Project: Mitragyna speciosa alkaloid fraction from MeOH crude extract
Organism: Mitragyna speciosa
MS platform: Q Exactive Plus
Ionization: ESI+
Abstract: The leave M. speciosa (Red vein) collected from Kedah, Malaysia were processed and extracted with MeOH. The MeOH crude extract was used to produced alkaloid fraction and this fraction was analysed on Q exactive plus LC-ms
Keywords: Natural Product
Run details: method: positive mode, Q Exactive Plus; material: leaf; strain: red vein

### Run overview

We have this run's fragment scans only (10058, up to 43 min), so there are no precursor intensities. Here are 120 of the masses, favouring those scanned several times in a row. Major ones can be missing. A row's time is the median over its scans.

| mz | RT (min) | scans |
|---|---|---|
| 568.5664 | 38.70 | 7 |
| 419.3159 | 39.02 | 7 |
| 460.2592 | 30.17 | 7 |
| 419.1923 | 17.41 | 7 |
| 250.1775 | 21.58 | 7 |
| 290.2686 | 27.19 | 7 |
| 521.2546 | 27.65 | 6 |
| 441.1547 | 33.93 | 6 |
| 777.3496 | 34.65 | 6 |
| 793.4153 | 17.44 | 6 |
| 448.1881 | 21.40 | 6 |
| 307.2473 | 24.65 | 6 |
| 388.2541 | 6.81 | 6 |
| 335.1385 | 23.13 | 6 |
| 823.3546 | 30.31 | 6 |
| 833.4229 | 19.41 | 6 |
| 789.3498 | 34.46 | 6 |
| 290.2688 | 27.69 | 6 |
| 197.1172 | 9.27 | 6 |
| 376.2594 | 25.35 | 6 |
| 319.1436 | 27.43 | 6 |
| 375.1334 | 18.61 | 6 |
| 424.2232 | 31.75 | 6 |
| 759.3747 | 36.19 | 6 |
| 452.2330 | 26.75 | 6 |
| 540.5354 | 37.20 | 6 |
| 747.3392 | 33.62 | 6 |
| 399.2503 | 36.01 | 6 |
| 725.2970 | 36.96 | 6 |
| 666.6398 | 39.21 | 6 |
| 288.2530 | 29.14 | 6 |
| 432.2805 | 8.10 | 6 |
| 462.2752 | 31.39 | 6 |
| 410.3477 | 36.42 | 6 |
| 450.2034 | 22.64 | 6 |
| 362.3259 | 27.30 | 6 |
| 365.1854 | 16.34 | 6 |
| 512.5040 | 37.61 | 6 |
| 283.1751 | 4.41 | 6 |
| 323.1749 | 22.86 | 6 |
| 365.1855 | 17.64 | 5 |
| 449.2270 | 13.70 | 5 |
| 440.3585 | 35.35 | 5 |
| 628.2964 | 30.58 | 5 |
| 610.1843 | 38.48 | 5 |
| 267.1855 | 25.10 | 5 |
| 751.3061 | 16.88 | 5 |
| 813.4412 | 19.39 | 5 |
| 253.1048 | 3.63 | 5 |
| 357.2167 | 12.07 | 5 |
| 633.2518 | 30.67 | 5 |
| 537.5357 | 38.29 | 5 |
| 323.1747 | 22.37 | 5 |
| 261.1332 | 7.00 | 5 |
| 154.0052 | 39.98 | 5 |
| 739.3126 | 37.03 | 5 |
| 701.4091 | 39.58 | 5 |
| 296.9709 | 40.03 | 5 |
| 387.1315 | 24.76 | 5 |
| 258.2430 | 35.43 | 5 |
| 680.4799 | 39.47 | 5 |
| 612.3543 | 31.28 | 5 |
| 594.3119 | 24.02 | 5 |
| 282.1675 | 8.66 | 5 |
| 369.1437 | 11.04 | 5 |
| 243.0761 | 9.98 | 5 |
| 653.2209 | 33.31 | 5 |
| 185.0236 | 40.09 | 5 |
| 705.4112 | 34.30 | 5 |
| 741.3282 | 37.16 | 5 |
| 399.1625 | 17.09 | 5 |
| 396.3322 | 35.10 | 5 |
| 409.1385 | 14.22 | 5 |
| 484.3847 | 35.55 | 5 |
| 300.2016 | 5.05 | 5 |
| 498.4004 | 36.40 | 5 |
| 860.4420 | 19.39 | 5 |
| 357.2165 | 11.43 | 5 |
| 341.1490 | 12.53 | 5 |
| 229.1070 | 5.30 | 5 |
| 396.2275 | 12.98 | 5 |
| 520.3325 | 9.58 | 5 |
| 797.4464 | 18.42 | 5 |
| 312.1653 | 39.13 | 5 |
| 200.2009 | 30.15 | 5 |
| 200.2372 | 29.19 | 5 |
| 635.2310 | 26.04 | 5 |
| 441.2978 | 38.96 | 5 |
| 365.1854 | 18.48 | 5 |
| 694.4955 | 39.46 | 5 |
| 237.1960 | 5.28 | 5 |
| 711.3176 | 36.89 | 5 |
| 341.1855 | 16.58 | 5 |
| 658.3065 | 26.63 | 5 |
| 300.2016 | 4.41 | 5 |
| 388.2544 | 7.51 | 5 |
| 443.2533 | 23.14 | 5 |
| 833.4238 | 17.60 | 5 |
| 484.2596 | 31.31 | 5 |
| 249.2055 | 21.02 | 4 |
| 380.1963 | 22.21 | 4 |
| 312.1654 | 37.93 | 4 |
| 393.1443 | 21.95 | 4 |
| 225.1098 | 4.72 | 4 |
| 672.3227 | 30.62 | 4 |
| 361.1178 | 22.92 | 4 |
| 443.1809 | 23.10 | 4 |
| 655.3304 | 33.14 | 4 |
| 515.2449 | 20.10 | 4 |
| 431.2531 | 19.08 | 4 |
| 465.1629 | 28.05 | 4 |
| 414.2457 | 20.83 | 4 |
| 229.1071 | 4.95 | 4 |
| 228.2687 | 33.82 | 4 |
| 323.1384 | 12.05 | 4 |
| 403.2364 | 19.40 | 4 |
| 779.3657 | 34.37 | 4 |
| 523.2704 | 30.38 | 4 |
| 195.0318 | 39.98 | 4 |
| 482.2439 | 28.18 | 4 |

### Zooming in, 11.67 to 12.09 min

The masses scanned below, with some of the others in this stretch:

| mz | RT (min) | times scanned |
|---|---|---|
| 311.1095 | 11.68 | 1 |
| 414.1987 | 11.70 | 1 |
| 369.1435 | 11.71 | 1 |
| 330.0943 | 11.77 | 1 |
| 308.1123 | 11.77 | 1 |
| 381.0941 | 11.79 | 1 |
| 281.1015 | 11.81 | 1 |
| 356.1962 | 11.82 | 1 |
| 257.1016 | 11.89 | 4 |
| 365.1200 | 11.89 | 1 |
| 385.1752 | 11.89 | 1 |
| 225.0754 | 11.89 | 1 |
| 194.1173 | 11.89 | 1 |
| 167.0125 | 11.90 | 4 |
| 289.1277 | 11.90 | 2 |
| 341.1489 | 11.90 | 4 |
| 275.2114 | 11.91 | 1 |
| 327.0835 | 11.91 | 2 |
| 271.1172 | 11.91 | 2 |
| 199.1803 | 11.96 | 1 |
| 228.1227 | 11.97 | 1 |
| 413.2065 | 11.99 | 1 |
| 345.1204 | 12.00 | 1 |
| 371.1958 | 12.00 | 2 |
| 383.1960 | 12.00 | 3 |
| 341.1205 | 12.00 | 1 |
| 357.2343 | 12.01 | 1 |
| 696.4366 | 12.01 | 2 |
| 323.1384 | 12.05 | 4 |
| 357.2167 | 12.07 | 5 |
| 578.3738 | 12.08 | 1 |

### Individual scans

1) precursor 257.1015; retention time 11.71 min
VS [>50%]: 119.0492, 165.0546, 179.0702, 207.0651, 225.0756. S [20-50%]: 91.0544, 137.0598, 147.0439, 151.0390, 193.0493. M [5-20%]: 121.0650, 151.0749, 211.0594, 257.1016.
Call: Likely formula C12H16O6 ([M+H]+, ion C12H17O6+).
Annotated peaks: 91.0544 C7H7+; 119.0492 C8H7O+; 121.0650 C8H9O+; 137.0598 C8H9O2+; 147.0439 C9H7O2+; 151.0390 C8H7O3+; 151.0749 C9H11O2+; 165.0546 C9H9O3+ (loss of C3H8O3); 179.0702 C10H11O3+ (loss of C2H6O3); 193.0493 C10H9O4+; 207.0651 C11H11O4+; 211.0594 C10H11O5+ (loss of C2H6O); 225.0756 C11H13O5+ (loss of CH4O); 257.1016 C12H17O6+ precursor

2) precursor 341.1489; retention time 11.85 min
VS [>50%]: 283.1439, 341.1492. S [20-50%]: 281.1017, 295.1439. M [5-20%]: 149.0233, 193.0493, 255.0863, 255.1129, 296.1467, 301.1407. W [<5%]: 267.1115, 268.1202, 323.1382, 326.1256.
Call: Tentative composition C19H21N2O4+.
Annotated peaks: 149.0233 C8H5O3+; 193.0493 C10H9O4+; 255.1129 C15H15N2O2+ (loss of C4H6O2); 283.1439 C17H19N2O2+ (loss of C2H2O2); 295.1439 C18H19N2O2+ (loss of CH2O2); 323.1382 C19H19N2O3+ (loss of H2O); 341.1492 C19H21N2O4+ precursor

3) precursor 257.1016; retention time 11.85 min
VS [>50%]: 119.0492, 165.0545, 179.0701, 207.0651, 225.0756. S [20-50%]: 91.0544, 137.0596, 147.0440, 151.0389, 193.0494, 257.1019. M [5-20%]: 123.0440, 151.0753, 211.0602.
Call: Composition C12H17O6+; not identified further.
Annotated peaks: 91.0544 C7H7+; 119.0492 C8H7O+; 123.0440 C7H7O2+; 137.0596 C8H9O2+; 147.0440 C9H7O2+; 151.0389 C8H7O3+; 151.0753 C9H11O2+; 165.0545 C9H9O3+ (loss of C3H8O3); 179.0701 C10H11O3+ (loss of C2H6O3); 193.0494 C10H9O4+; 207.0651 C11H11O4+; 211.0602 C10H11O5+ (loss of C2H6O); 225.0756 C11H13O5+ (loss of CH4O); 257.1019 C12H17O6+ precursor

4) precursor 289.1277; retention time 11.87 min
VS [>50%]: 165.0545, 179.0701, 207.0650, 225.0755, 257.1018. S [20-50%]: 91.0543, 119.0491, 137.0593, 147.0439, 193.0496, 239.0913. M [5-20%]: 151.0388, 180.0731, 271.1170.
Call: Likely formula C13H20O7 ([M+H]+, ion C13H21O7+).
Annotated peaks: 91.0543 C7H7+; 119.0491 C8H7O+; 137.0593 C8H9O2+; 147.0439 C9H7O2+; 151.0388 C8H7O3+; 179.0701 C10H11O3+; 193.0496 C10H9O4+; 207.0650 C11H11O4+; 225.0755 C11H13O5+; 239.0913 C12H15O5+; 257.1018 C12H17O6+ (loss of CH4O); 271.1170 C13H19O6+ (loss of H2O)

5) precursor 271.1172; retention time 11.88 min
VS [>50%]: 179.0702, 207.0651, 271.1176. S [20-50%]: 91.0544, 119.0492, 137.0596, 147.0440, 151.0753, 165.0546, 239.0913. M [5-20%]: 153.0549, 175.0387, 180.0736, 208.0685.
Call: Comes out with scan 4, and the two masses fit one molecule, C13H20O7, as [M+H]+ there and [M+H-H2O]+ here. That would make the ion C13H19O6+.
Annotated peaks: 91.0544 C7H7+; 119.0492 C8H7O+; 137.0596 C8H9O2+; 147.0440 C9H7O2+; 151.0753 C9H11O2+; 153.0549 C8H9O3+; 165.0546 C9H9O3+; 175.0387 C10H7O3+; 179.0702 C10H11O3+ (loss of C3H8O3); 207.0651 C11H11O4+; 239.0913 C12H15O5+ (loss of CH4O); 271.1176 C13H19O6+ precursor

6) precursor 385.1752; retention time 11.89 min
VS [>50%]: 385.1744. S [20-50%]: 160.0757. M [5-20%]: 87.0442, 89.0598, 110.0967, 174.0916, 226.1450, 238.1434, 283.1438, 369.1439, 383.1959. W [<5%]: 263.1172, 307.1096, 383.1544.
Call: Tentative composition C21H25N2O5+.
Annotated peaks: 87.0442 C4H7O2+; 110.0967 C7H12N+; 160.0757 C10H10NO+; 174.0916 C11H12NO+; 226.1450 C12H20NO3+; 238.1434 C13H20NO3+; 263.1172 C17H15N2O+; 283.1438 C17H19N2O2+; 307.1096 C18H15N2O3+; 369.1439 C20H21N2O5+ (loss of CH4); 385.1744 C21H25N2O5+ precursor

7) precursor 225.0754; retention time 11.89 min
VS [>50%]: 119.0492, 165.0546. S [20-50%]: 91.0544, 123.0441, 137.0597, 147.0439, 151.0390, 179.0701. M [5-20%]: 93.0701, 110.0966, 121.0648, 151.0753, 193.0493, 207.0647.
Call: Composition C11H13O5+; not identified further.
Annotated peaks: 91.0544 C7H7+; 93.0701 C7H9+; 119.0492 C8H7O+; 121.0648 C8H9O+; 123.0441 C7H7O2+; 137.0597 C8H9O2+ (loss of C3H4O3); 147.0439 C9H7O2+ (loss of C2H6O3); 151.0390 C8H7O3+ (loss of C3H6O2); 151.0753 C9H11O2+ (loss of C2H2O3); 165.0546 C9H9O3+ (loss of C2H4O2); 179.0701 C10H11O3+ (loss of CH2O2); 193.0493 C10H9O4+ (loss of CH4O); 207.0647 C11H11O4+ (loss of H2O)

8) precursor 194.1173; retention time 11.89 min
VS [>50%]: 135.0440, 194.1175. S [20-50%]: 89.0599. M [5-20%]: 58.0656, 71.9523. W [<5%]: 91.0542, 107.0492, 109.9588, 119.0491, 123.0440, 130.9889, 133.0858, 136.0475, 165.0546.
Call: Composition C11H16NO2+; not identified further.
Annotated peaks: 58.0656 C3H8N+; 91.0542 C7H7+; 107.0492 C7H7O+ (loss of C4H9NO); 119.0491 C8H7O+ (loss of C3H9NO); 123.0440 C7H7O2+ (loss of C4H9N); 135.0440 C8H7O2+ (loss of C3H9N); 194.1175 C11H16NO2+ precursor
Chance of each structure for C11H16NO2 [M]+: (4-carboxyphenyl)methyl-trimethylazanium, C[N+](C)(C)Cc1ccc(C(=O)O)cc1, p=15%; not listed, p=85%

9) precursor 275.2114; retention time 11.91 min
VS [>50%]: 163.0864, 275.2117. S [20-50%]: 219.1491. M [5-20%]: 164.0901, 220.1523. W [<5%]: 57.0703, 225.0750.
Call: Likely formula C17H26N2O ([M+H]+, ion C17H27N2O+).
Annotated peaks: 163.0864 C9H11N2O+; 219.1491 C13H19N2O+ (loss of C4H8); 275.2117 C17H27N2O+ precursor

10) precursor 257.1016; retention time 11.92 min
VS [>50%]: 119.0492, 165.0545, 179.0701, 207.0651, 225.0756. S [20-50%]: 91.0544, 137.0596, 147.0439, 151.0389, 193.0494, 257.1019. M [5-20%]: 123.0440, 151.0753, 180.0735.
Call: Composition C12H17O6+; not identified further.
Annotated peaks: 91.0544 C7H7+; 119.0492 C8H7O+; 123.0440 C7H7O2+; 137.0596 C8H9O2+; 147.0439 C9H7O2+; 151.0389 C8H7O3+; 151.0753 C9H11O2+; 165.0545 C9H9O3+ (loss of C3H8O3); 179.0701 C10H11O3+ (loss of C2H6O3); 193.0494 C10H9O4+; 207.0651 C11H11O4+; 225.0756 C11H13O5+ (loss of CH4O); 257.1019 C12H17O6+ precursor

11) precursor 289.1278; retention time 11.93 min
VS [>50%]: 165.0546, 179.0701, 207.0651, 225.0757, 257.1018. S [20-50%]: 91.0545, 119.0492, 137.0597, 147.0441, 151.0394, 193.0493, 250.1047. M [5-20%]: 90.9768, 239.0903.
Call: Likely formula C13H20O7 ([M+H]+, ion C13H21O7+).
Annotated peaks: 91.0545 C7H7+; 119.0492 C8H7O+; 137.0597 C8H9O2+; 147.0441 C9H7O2+; 151.0394 C8H7O3+; 179.0701 C10H11O3+; 193.0493 C10H9O4+; 207.0651 C11H11O4+; 225.0757 C11H13O5+; 239.0903 C12H15O5+; 257.1018 C12H17O6+ (loss of CH4O)

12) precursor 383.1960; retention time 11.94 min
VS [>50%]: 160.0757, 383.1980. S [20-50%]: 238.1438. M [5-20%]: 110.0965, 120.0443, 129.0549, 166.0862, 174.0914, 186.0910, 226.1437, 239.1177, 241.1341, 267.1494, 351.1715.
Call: Composition C22H27N2O4+; not identified further. Possibly formed in the source.
Annotated peaks: 110.0965 C7H12N+; 120.0443 C7H6NO+; 129.0549 C6H9O3+; 160.0757 C10H10NO+; 166.0862 C9H12NO2+; 174.0914 C11H12NO+; 186.0910 C12H12NO+; 226.1437 C12H20NO3+; 238.1438 C13H20NO3+; 239.1177 C15H15N2O+; 241.1341 C15H17N2O+; 267.1494 C17H19N2O+; 351.1715 C21H23N2O3+ (loss of CH4O); 383.1980 C22H27N2O4+ precursor

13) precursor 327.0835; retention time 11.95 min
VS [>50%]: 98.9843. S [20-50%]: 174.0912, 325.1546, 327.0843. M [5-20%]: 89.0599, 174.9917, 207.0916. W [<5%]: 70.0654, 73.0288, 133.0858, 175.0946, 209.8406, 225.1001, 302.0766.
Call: Appears at about the same time as scan 4, and the two masses fit one molecule, C13H20O7, as [M+H]+ there and [M+K]+ here. The ion is then C13H20KO7+.
Annotated peaks: 89.0599 C4H9O2+; 98.9843 C2H4KO2+; 133.0858 C6H13O3+; 327.0843 C13H20KO7+ precursor

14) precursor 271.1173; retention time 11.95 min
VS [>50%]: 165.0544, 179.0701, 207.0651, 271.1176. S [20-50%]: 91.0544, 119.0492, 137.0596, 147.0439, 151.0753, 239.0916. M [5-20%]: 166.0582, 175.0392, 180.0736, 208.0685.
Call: Elutes with scan 4, and the two masses fit one molecule, C13H20O7, as [M+H]+ there and [M+H-H2O]+ here. The ion is then C13H19O6+.
Annotated peaks: 91.0544 C7H7+; 119.0492 C8H7O+; 137.0596 C8H9O2+; 147.0439 C9H7O2+; 151.0753 C9H11O2+; 165.0544 C9H9O3+; 175.0392 C10H7O3+; 179.0701 C10H11O3+ (loss of C3H8O3); 207.0651 C11H11O4+; 239.0916 C12H15O5+ (loss of CH4O); 271.1176 C13H19O6+ precursor

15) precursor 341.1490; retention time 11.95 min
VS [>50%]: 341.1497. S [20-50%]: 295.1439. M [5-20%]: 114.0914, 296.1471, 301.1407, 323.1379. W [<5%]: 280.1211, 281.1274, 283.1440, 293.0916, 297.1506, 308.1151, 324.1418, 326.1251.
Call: Likely formula C19H20N2O4 ([M+H]+, ion C19H21N2O4+).
Annotated peaks: 114.0914 C6H12NO+; 283.1440 C17H19N2O2+ (loss of C2H2O2); 295.1439 C18H19N2O2+ (loss of CH2O2); 323.1379 C19H19N2O3+ (loss of H2O); 341.1497 C19H21N2O4+ precursor
Chance of each structure for C19H20N2O4 [M+H]+: CCCc1c(C)c(O)nc2c1C(=O)c1c(nc(O)c(C)c1CC)C2=O (in silico), p=10%; not listed, p=90%

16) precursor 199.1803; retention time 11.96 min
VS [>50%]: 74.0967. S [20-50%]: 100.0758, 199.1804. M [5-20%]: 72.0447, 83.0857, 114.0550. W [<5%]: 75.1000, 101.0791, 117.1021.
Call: Likely formula C11H22N2O ([M+H]+, ion C11H23N2O+). Likely class: Organic carbonic acids and derivatives.
Annotated peaks: 72.0447 C3H6NO+; 74.0967 C4H12N+; 83.0857 C6H11+; 100.0758 C5H10NO+ (loss of C6H13N); 199.1804 C11H23N2O+ precursor
Chance of each structure for C11H22N2O [M+H]+: 3-cyclohexyl-1,1-diethylurea, CCN(CC)C(=O)NC1CCCCC1, p=20%; not listed, p=80%

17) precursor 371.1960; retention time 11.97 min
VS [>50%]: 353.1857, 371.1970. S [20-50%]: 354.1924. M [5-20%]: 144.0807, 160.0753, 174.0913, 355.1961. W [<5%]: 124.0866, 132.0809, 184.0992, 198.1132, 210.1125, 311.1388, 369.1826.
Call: Likely formula C21H26N2O4 ([M+H]+, ion C21H27N2O4+). Likely class: Yohimbine alkaloids.
Annotated peaks: 132.0809 C9H10N+; 144.0807 C10H10N+; 160.0753 C10H10NO+; 174.0913 C11H12NO+; 198.1132 C10H16NO3+; 210.1125 C11H16NO3+; 311.1388 C18H19N2O3+ (loss of C3H8O); 353.1857 C21H25N2O3+ (loss of H2O); 354.1924 C21H26N2O3+•; 371.1970 C21H27N2O4+ precursor
Chance of each structure for C21H26N2O4 [M+H]+: COC(=O)C1C(O)CCC2CN3CCC4(O)C(=Nc5ccccc54)C3CC21, p=13%; COC(=O)C1C(O)CCC2CN3CCc4c(n(O)c5ccccc45)C3CC21, p=9%; Yohimbine beta-N-oxide, COC(=O)C1C(O)CCC2C[N+]3([O-])CCc4c([nH]c5ccccc45)C3CC21, p=4%; not listed, p=74%

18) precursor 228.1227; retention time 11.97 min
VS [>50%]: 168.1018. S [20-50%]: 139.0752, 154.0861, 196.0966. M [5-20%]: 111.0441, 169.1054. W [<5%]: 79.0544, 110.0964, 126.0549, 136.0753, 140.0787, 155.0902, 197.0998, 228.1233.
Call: Likely formula C11H17NO4 ([M+H]+, ion C11H18NO4+).
Annotated peaks: 110.0964 C7H12N+; 111.0441 C6H7O2+; 126.0549 C6H8NO2+; 139.0752 C8H11O2+ (loss of C3H7NO2); 154.0861 C8H12NO2+ (loss of C3H6O2); 168.1018 C9H14NO2+ (loss of C2H4O2); 196.0966 C10H14NO3+ (loss of CH4O); 228.1233 C11H18NO4+ precursor

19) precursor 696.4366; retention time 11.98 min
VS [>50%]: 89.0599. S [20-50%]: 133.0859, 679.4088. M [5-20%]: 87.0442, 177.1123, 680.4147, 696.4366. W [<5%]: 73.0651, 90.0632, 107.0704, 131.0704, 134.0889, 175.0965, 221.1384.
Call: [M+NH4]+ of C30H62O16, probably HO-PEG15-OH, OCCOCCOCCOCCOCCOCCOCCOCCOCCOCCOCCOCCOCCOCCOCCO. Likely class: Organooxygen compounds.
Annotated peaks: 87.0442 C4H7O2+; 89.0599 C4H9O2+ (*CCOCCO); 133.0859 C6H13O3+ (*CCOCCOCCO); 177.1123 C8H17O4+ (*CCOCCOCCOCCO); 679.4088 C30H63O16+ (loss of NH3); 696.4366 C30H66NO16+ precursor
Chance of each structure for C30H62O16 [M+NH4]+: HO-PEG15-OH, OCCOCCOCCOCCOCCOCCOCCOCCOCCOCCOCCOCCOCCOCCOCCO, p=87%; not listed, p=13%

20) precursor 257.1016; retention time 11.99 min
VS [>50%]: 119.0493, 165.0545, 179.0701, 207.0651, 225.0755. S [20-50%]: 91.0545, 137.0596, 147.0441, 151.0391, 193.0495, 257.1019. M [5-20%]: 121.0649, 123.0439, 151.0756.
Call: Composition C12H17O6+; not identified further.
Annotated peaks: 91.0545 C7H7+; 119.0493 C8H7O+; 121.0649 C8H9O+; 123.0439 C7H7O2+; 137.0596 C8H9O2+; 147.0441 C9H7O2+; 151.0391 C8H7O3+; 151.0756 C9H11O2+; 165.0545 C9H9O3+ (loss of C3H8O3); 179.0701 C10H11O3+ (loss of C2H6O3); 193.0495 C10H9O4+; 207.0651 C11H11O4+; 225.0755 C11H13O5+ (loss of CH4O); 257.1019 C12H17O6+ precursor

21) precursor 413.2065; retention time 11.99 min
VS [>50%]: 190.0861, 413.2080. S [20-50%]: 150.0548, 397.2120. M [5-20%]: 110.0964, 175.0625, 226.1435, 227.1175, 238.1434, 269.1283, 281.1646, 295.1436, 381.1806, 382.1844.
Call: Likely formula C23H28N2O5 ([M+H]+, ion C23H29N2O5+).
Annotated peaks: 110.0964 C7H12N+; 150.0548 C8H8NO2+; 175.0625 C10H9NO2+•; 190.0861 C11H12NO2+; 226.1435 C12H20NO3+; 227.1175 C14H15N2O+; 238.1434 C13H20NO3+; 269.1283 C16H17N2O2+; 281.1646 C18H21N2O+; 295.1436 C18H19N2O2+; 381.1806 C22H25N2O4+ (loss of CH4O); 413.2080 C23H29N2O5+ precursor

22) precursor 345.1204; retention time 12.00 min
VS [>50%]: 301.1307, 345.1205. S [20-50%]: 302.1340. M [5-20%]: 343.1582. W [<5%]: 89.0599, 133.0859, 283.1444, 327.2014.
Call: Tentative formulas, best first: C16H17N4O5+, score 0.08; C14H22N2O6P+, score 0.08. Precursor loses CO2 to 301.1307.

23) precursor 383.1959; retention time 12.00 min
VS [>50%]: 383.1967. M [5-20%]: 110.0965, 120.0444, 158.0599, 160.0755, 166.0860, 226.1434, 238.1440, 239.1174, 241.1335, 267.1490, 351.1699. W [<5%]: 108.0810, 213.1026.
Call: Composition C22H27N2O4+; not identified further. Possibly formed in the source.
Annotated peaks: 108.0810 C7H10N+; 110.0965 C7H12N+; 120.0444 C7H6NO+; 158.0599 C10H8NO+; 160.0755 C10H10NO+; 166.0860 C9H12NO2+; 213.1026 C13H13N2O+; 226.1434 C12H20NO3+; 238.1440 C13H20NO3+; 239.1174 C15H15N2O+; 241.1335 C15H17N2O+; 267.1490 C17H19N2O+; 351.1699 C21H23N2O3+ (loss of CH4O); 383.1967 C22H27N2O4+ precursor

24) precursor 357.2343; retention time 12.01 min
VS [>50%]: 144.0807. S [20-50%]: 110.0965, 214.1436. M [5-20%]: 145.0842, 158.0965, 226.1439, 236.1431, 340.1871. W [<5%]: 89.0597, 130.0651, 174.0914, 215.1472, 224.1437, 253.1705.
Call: Small ions: 158.0965 C11H12N+, 144.0807 C10H10N+, 110.0965 C7H12N+.

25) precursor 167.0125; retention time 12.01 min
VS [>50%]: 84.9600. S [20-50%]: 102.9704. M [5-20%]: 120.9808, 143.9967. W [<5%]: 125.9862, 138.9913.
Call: Likely inorganic or metal-containing ion.

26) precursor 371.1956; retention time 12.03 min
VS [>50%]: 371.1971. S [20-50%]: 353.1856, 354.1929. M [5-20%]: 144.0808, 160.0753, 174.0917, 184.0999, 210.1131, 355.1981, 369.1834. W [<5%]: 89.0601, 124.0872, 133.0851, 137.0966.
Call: Likely formula C21H26N2O4 ([M+H]+, ion C21H27N2O4+).
Annotated peaks: 137.0966 C9H13O+; 144.0808 C10H10N+; 160.0753 C10H10NO+; 174.0917 C11H12NO+; 184.0999 C12H12N2+•; 210.1131 C11H16NO3+; 353.1856 C21H25N2O3+ (loss of H2O); 354.1929 C21H26N2O3+•; 371.1971 C21H27N2O4+ precursor
Chance of each structure for C21H26N2O4 [M+H]+: COC(=O)C1C(O)CCC2CN3CCC4(O)C(=Nc5ccccc54)C3CC21, p=13%; COC(=O)C1C(O)CCC2CN3CCc4c(n(O)c5ccccc45)C3CC21, p=9%; Yohimbine beta-N-oxide, COC(=O)C1C(O)CCC2C[N+]3([O-])CCc4c([nH]c5ccccc45)C3CC21, p=4%; not listed, p=74%

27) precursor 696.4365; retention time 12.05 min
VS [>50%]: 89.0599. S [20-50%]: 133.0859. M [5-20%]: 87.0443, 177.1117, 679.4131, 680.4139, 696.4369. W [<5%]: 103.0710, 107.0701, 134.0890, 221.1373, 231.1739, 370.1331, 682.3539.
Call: [M+NH4]+ of C30H62O16, probably HO-PEG15-OH, OCCOCCOCCOCCOCCOCCOCCOCCOCCOCCOCCOCCOCCOCCOCCO. Likely class: Organooxygen compounds.
Annotated peaks: 87.0443 C4H7O2+; 89.0599 C4H9O2+ (*CCOCCO); 107.0701 C4H11O3+ (*OCCOCCO); 133.0859 C6H13O3+ (*CCOCCOCCO); 177.1117 C8H17O4+ (*CCOCCOCCOCCO); 221.1373 C10H21O5+ (*CCOCCOCCOCCOCCO); 679.4131 C30H63O16+ (loss of NH3); 696.4369 C30H66NO16+ precursor
Chance of each structure for C30H62O16 [M+NH4]+: HO-PEG15-OH, OCCOCCOCCOCCOCCOCCOCCOCCOCCOCCOCCOCCOCCOCCOCCO, p=86%; not listed, p=14%

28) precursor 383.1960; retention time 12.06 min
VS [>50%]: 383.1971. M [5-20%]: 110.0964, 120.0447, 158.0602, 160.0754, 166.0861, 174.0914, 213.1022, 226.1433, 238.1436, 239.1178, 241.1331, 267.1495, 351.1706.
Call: Composition C22H27N2O4+; not identified further.
Annotated peaks: 110.0964 C7H12N+; 120.0447 C7H6NO+; 158.0602 C10H8NO+; 160.0754 C10H10NO+; 166.0861 C9H12NO2+; 174.0914 C11H12NO+; 213.1022 C13H13N2O+; 226.1433 C12H20NO3+; 238.1436 C13H20NO3+; 239.1178 C15H15N2O+; 241.1331 C15H17N2O+; 267.1495 C17H19N2O+; 351.1706 C21H23N2O3+ (loss of CH4O); 383.1971 C22H27N2O4+ precursor

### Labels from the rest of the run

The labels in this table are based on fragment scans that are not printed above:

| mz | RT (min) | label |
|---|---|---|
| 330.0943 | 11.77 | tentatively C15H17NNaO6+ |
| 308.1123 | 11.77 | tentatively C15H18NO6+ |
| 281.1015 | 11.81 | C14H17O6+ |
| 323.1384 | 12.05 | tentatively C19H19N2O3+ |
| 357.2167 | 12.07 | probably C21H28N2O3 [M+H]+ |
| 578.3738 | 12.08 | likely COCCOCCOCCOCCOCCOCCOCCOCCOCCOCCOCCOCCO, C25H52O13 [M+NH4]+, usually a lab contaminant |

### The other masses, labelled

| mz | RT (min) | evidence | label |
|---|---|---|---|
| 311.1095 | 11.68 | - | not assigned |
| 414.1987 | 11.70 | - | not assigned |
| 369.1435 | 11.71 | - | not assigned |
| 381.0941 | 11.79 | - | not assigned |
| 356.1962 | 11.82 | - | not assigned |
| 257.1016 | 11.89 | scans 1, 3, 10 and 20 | probably C12H16O6 [M+H]+ |
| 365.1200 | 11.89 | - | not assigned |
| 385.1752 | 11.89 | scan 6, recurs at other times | tentatively C21H25N2O5+ (perhaps background, or a peak's tail) |
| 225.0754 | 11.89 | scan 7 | C11H13O5+ |
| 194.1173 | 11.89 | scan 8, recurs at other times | C11H16NO2+ (perhaps background, or a peak's tail) |
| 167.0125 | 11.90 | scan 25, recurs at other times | probably an inorganic or metal-containing ion (perhaps background, or a peak's tail) |
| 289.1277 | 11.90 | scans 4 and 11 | probably C13H20O7 [M+H]+ |
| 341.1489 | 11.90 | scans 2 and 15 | probably C19H20N2O4 [M+H]+ |
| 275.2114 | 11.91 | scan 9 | probably C17H26N2O [M+H]+ |
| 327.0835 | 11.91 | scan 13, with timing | probably [M+K]+ of the molecule that gives 289.1277 (C13H20O7) |
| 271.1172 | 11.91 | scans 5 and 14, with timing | probably [M+H-H2O]+ of the molecule that gives 289.1277 (C13H20O7) |
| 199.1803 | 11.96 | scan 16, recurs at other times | probably C11H22N2O [M+H]+ (perhaps background, or a peak's tail) |
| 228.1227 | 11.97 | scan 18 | probably C11H17NO4 [M+H]+ |
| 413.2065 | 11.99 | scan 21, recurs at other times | probably C23H28N2O5 [M+H]+ (perhaps background, or a peak's tail) |
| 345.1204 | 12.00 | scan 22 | not assigned |
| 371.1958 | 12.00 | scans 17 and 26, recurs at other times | probably C21H26N2O4 [M+H]+ (perhaps background, or a peak's tail) |
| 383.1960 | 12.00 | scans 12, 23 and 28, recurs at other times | C22H27N2O4+ (perhaps background, or a peak's tail) |
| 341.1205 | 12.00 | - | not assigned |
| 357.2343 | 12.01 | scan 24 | not assigned |
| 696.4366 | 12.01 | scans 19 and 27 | likely HO-PEG15-OH, C30H62O16 [M+NH4]+, usually a lab contaminant |

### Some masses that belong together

- At 11.90 min, 3 masses probably come from one molecule, C13H20O7: 289.1277 [M+H]+, 327.0835 [M+K]+ and 271.1172 [M+H-H2O]+.